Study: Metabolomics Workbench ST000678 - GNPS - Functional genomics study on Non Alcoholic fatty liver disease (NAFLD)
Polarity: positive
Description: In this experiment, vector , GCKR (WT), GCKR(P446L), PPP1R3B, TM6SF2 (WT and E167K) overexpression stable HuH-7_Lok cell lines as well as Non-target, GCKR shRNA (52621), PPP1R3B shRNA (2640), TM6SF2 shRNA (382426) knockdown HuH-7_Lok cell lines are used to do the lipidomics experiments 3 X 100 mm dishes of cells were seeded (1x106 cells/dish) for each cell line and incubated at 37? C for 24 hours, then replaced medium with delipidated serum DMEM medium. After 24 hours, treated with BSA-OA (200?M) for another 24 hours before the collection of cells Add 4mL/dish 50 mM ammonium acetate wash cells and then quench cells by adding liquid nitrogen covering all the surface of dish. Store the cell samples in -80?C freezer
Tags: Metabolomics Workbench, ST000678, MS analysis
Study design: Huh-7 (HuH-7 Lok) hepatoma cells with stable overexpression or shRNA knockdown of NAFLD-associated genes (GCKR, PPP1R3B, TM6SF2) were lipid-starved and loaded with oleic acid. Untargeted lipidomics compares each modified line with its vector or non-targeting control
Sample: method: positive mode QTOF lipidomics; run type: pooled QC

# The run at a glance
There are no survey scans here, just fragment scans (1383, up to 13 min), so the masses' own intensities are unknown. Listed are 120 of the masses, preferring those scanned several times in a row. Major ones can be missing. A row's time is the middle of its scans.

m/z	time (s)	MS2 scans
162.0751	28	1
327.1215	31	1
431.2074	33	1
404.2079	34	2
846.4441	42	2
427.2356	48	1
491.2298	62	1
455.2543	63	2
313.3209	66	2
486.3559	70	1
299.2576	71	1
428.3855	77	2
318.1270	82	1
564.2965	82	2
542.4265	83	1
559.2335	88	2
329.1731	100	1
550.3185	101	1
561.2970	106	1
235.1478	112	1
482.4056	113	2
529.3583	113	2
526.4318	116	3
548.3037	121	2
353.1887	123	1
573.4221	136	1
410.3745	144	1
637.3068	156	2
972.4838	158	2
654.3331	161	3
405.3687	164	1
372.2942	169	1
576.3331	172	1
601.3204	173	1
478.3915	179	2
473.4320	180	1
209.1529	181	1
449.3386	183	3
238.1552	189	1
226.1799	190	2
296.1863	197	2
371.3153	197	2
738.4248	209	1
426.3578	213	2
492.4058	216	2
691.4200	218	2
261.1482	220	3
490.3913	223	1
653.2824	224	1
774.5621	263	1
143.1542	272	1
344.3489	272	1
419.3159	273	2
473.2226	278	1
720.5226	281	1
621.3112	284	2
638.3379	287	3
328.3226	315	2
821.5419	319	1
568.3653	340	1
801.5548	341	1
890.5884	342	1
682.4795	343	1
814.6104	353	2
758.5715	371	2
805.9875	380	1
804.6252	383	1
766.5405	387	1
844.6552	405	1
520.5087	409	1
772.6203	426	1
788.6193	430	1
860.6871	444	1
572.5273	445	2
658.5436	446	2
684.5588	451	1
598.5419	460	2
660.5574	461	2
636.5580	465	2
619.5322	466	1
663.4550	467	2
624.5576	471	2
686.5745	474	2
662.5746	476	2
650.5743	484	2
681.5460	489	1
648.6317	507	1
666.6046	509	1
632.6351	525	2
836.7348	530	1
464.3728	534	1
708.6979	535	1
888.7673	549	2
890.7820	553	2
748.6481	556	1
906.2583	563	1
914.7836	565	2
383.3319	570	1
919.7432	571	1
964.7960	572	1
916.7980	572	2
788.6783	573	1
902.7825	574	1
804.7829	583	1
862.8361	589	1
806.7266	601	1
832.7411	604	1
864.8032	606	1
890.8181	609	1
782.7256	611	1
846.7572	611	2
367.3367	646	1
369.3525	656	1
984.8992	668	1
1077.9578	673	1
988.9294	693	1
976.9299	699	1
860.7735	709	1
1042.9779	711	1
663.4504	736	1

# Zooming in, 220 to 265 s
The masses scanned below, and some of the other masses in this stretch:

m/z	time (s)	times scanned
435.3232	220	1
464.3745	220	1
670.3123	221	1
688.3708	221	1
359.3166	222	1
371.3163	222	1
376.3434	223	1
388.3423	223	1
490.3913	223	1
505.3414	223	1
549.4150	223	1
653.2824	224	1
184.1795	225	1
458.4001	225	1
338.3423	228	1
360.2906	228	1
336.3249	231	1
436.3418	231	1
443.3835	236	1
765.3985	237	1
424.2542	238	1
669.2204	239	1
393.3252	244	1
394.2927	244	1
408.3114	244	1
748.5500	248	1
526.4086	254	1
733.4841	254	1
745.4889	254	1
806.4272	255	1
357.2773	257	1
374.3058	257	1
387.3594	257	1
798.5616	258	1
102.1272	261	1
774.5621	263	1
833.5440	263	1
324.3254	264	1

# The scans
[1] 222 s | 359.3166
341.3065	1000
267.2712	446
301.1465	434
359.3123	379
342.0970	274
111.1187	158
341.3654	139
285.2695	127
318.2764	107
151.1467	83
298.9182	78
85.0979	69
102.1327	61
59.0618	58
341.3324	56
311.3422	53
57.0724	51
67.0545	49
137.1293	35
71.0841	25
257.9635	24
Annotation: A weak lead: MG 18:0, C21H42O4, [M+H]+.

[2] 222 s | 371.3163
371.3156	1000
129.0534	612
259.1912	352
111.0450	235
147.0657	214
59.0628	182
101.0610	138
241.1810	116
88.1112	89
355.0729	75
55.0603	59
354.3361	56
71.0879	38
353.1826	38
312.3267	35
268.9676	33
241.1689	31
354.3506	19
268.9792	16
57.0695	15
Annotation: The ion is C22H43O4+. Another ion of the same compound would help confirm this.
Assigned peaks: 371.3156 C22H43O4+ precursor; 259.1912 C14H27O4+; 147.0657 C6H11O4+; 129.0534 C6H9O3+

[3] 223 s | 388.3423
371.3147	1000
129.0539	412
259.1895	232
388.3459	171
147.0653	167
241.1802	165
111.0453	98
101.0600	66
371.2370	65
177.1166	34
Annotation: Tentatively Di(2-ethylhexyl) adipate, CCCCC(CC)COC(=O)CCCCC(=O)OCC(CC)CCCC (C22H42O4, [M+NH4]+). Class: Fatty Acyls.
Assigned peaks: 388.3459 C22H46NO4+ precursor; 371.3147 C22H43O4+ loss of NH3; 259.1895 C14H27O4+; 147.0653 C6H11O4+; 129.0539 C6H9O3+; 101.0600 C5H9O2+
Ranked candidates for C22H42O4 [M+NH4]+: Di(2-ethylhexyl) adipate, CCCCC(CC)COC(=O)CCCCC(=O)OCC(CC)CCCC, p=0.63; Dioctyl adipate, CCCCCCCCOC(=O)CCCCC(=O)OCCCCCCCC, p=0.07; other, p=0.30

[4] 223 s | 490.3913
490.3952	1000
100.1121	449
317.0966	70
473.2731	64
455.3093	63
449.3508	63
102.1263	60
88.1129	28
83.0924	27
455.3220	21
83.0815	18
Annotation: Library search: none. Ranked ion formulas (unconfirmed): C30H52NO4+ 0.30. Small ions: 100.1121 C6H14N+, 88.1129 C5H14N+.

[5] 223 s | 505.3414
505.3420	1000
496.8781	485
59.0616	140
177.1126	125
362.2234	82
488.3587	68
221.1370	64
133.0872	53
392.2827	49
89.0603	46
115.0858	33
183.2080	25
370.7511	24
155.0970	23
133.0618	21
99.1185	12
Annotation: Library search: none. No formula scored well. Small ions: 115.0858 C5H11N2O+, 89.0603 C4H9O2+.

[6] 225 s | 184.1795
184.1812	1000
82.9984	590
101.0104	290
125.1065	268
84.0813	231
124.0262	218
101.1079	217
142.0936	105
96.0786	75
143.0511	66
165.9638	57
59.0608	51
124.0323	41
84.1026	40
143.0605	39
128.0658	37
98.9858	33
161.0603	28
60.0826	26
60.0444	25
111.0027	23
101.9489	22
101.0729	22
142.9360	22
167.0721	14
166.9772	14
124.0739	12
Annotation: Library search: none. No formula scored well. Small ions: 125.1065 C7H13N2+, 101.1079 C5H13N2+, 84.0813 C5H10N+, 59.0608 C2H7N2+. Possible markers: 84.0813 (lysine or pipecolate immonium).

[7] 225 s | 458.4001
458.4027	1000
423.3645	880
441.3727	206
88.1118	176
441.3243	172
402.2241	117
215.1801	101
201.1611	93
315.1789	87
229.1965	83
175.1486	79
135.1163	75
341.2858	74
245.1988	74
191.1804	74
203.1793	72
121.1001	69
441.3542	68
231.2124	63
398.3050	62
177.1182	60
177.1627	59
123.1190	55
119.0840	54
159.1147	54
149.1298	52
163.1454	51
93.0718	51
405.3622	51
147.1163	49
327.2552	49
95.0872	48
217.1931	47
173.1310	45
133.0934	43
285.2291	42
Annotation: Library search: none. No formula scored well. Losses from the precursor: NH3 to 441.3727. Small ions: 147.1163 C11H15+, 135.1163 C10H15+, 88.1118 C5H14N+.

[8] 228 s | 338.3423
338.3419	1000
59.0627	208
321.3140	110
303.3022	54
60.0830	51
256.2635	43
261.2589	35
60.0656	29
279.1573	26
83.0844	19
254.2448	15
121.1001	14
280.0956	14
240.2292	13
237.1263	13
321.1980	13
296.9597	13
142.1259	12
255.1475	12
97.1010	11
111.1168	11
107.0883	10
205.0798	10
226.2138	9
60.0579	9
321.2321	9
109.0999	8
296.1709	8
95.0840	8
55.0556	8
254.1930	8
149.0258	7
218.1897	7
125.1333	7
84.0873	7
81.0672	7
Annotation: The ion is C22H44NO+.

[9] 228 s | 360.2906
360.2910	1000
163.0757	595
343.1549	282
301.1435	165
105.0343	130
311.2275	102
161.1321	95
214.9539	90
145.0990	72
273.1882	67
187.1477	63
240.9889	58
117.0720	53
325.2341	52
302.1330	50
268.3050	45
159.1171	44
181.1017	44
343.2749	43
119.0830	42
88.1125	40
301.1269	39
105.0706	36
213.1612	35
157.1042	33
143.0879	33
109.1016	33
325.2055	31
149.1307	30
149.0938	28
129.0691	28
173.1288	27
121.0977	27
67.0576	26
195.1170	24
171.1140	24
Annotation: Tentative composition C23H38NO2+.
Assigned peaks: 360.2910 C23H38NO2+ precursor; 195.1170 C15H15+; 187.1477 C14H19+; 181.1017 C14H13+; 163.0757 C10H11O2+; 161.1321 C12H17+; 159.1171 C12H15+; 129.0691 C10H9+; 109.1016 C8H13+; 105.0706 C8H9+; 105.0343 C7H5O+; 88.1125 C5H14N+

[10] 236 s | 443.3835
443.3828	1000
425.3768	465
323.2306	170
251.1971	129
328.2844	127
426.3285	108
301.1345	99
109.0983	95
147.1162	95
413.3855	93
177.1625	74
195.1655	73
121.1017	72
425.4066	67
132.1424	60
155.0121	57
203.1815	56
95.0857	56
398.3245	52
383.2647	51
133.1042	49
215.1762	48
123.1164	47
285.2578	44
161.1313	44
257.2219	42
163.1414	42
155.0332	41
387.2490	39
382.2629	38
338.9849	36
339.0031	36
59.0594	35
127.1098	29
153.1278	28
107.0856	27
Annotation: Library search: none. No formula scored well. Losses from the precursor: C2H7N to 398.3245. Small ions: 153.1278 C10H17O+, 147.1162 C11H15+, 123.1164 C9H15+, 121.1017 C9H13+, 107.0856 C8H11+, 95.0857 C7H11+, 59.0594 C2H7N2+.

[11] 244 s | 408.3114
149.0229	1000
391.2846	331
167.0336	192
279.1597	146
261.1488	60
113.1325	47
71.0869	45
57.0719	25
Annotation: C24H42NO4+; most likely C24H38O4 as [M+NH4]+. No structure assigned. Class: Benzene and substituted derivatives.
Assigned peaks: 391.2846 C24H39O4+ loss of NH3; 279.1597 C16H23O4+; 167.0336 C8H7O4+; 149.0229 C8H5O3+; 113.1325 C8H17+

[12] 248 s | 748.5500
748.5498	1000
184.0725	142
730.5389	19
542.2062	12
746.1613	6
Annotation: C40H79NO9P+; most likely C40H78NO9P as [M+H]+. No structure assigned. Class: Glycerophospholipids.
Assigned peaks: 748.5498 C40H79NO9P+ precursor; 730.5389 C40H77NO8P+ loss of H2O; 184.0725 C5H15NO4P+

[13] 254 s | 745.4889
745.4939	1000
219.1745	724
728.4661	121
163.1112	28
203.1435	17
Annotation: Tentatively CC(C)(C)c1cc(Cn2c(=O)n(Cc3cc(C(C)(C)C)c(O)c(C(C)(C)C)c3)c(=O)n(Cc3cc(C(C)(C)C)c(O)c(C(C)(C)C)c3)c2=O)ccc1O (C44H61N3O6, [M+NH4]+). Class: Benzene and substituted derivatives.
Assigned peaks: 745.4939 C44H65N4O6+ precursor; 728.4661 C44H62N3O6+ loss of NH3; 219.1745 C15H23O+
Ranked candidates for C44H61N3O6 [M+NH4]+: CC(C)(C)c1cc(Cn2c(=O)n(Cc3cc(C(C)(C)C)c(O)c(C(C)(C)C)c3)c(=O)n(Cc3cc(C(C)(C)C)c(O)c(C(C)(C)C)c3)c2=O)ccc1O, p=0.67; other, p=0.33

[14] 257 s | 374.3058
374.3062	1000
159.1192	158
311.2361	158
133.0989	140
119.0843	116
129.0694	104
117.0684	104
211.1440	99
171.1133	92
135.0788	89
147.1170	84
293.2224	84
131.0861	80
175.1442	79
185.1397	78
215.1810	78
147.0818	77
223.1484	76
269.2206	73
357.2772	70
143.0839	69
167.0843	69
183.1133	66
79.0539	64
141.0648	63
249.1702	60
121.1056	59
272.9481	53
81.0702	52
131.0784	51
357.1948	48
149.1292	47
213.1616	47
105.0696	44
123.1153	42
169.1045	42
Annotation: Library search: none. No formula scored well. Losses from the precursor: NH3 to 357.2772. Small ions: 147.1170 C11H15+, 131.0861 C10H11+, 129.0694 C10H9+, 105.0696 C8H9+, 81.0702 C6H9+, 79.0539 C6H7+.

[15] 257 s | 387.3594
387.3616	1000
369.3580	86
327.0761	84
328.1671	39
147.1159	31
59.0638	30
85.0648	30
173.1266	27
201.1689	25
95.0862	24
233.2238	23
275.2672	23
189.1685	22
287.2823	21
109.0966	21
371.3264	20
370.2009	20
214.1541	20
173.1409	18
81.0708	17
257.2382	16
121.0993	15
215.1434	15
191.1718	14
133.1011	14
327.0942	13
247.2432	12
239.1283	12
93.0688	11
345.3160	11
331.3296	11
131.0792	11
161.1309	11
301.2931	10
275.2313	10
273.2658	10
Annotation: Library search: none. No formula scored well. Small ions: 147.1159 C11H15+, 133.1011 C10H13+, 95.0862 C7H11+.

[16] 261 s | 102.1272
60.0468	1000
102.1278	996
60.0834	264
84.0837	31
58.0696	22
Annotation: Tentative composition C6H16N+.

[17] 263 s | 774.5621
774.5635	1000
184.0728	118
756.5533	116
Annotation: A weak lead: PC 34:2;O, C42H80NO9P, [M+H]+. This scan alone may not settle the call.
Assigned peaks: 774.5635 C42H81NO9P+ precursor; 756.5533 C42H79NO8P+ loss of H2O; 184.0728 C5H15NO4P+

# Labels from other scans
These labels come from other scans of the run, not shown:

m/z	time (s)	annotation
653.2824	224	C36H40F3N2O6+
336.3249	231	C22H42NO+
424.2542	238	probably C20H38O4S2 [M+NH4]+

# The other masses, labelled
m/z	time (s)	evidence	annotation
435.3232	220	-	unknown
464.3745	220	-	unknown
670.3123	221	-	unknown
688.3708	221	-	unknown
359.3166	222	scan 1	tentatively MG 18:0, C21H42O4 [M+H]+
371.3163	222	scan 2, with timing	probably [M+H]+ of the molecule that gives 388.3423 (tentatively Di(2-ethylhexyl) adipate), usually a lab contaminant
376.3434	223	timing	probably [M+NH4]+ of the molecule that gives 359.3166 (tentatively MG 18:0)
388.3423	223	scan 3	tentatively Di(2-ethylhexyl) adipate, C22H42O4 [M+NH4]+, usually a lab contaminant
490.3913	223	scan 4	unknown
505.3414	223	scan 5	unknown
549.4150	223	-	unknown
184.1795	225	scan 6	unknown
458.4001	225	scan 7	unknown
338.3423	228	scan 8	probably C22H44NO+
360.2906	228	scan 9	tentatively C23H38NO2+
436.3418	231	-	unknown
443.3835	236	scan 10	unknown
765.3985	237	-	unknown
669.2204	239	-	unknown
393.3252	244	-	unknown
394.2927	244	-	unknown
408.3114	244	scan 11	probably C24H38O4 [M+NH4]+
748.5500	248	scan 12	probably C40H78NO9P [M+H]+
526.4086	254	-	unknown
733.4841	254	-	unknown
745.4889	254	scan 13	tentatively CC(C)(C)c1cc(Cn2c(=O)n(Cc3cc(C(C)(C)C)c(O)c(C(C)(C)C)c3)c(=O)n(Cc3cc(C(C)(C)C)c(O)c(C(C)(C)C)c3)c2=O)ccc1O, C44H61N3O6 [M+NH4]+, usually a lab contaminant
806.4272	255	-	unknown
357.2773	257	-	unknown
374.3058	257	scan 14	unknown
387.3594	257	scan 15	unknown
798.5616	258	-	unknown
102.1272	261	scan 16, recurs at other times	tentatively C6H16N+ (perhaps background, or a peak's tail)
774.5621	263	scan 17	tentatively PC 34:2;O, C42H80NO9P [M+H]+
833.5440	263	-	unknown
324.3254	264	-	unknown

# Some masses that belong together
- At 222 s, 2 masses probably come from one molecule, tentatively MG 18:0 (C21H42O4): 359.3166 [M+H]+ and 376.3434 [M+NH4]+.
- At 223 s, 2 masses probably come from one molecule, tentatively Di(2-ethylhexyl) adipate (C22H42O4), usually a lab contaminant: 388.3423 [M+NH4]+ and 371.3163 [M+H]+.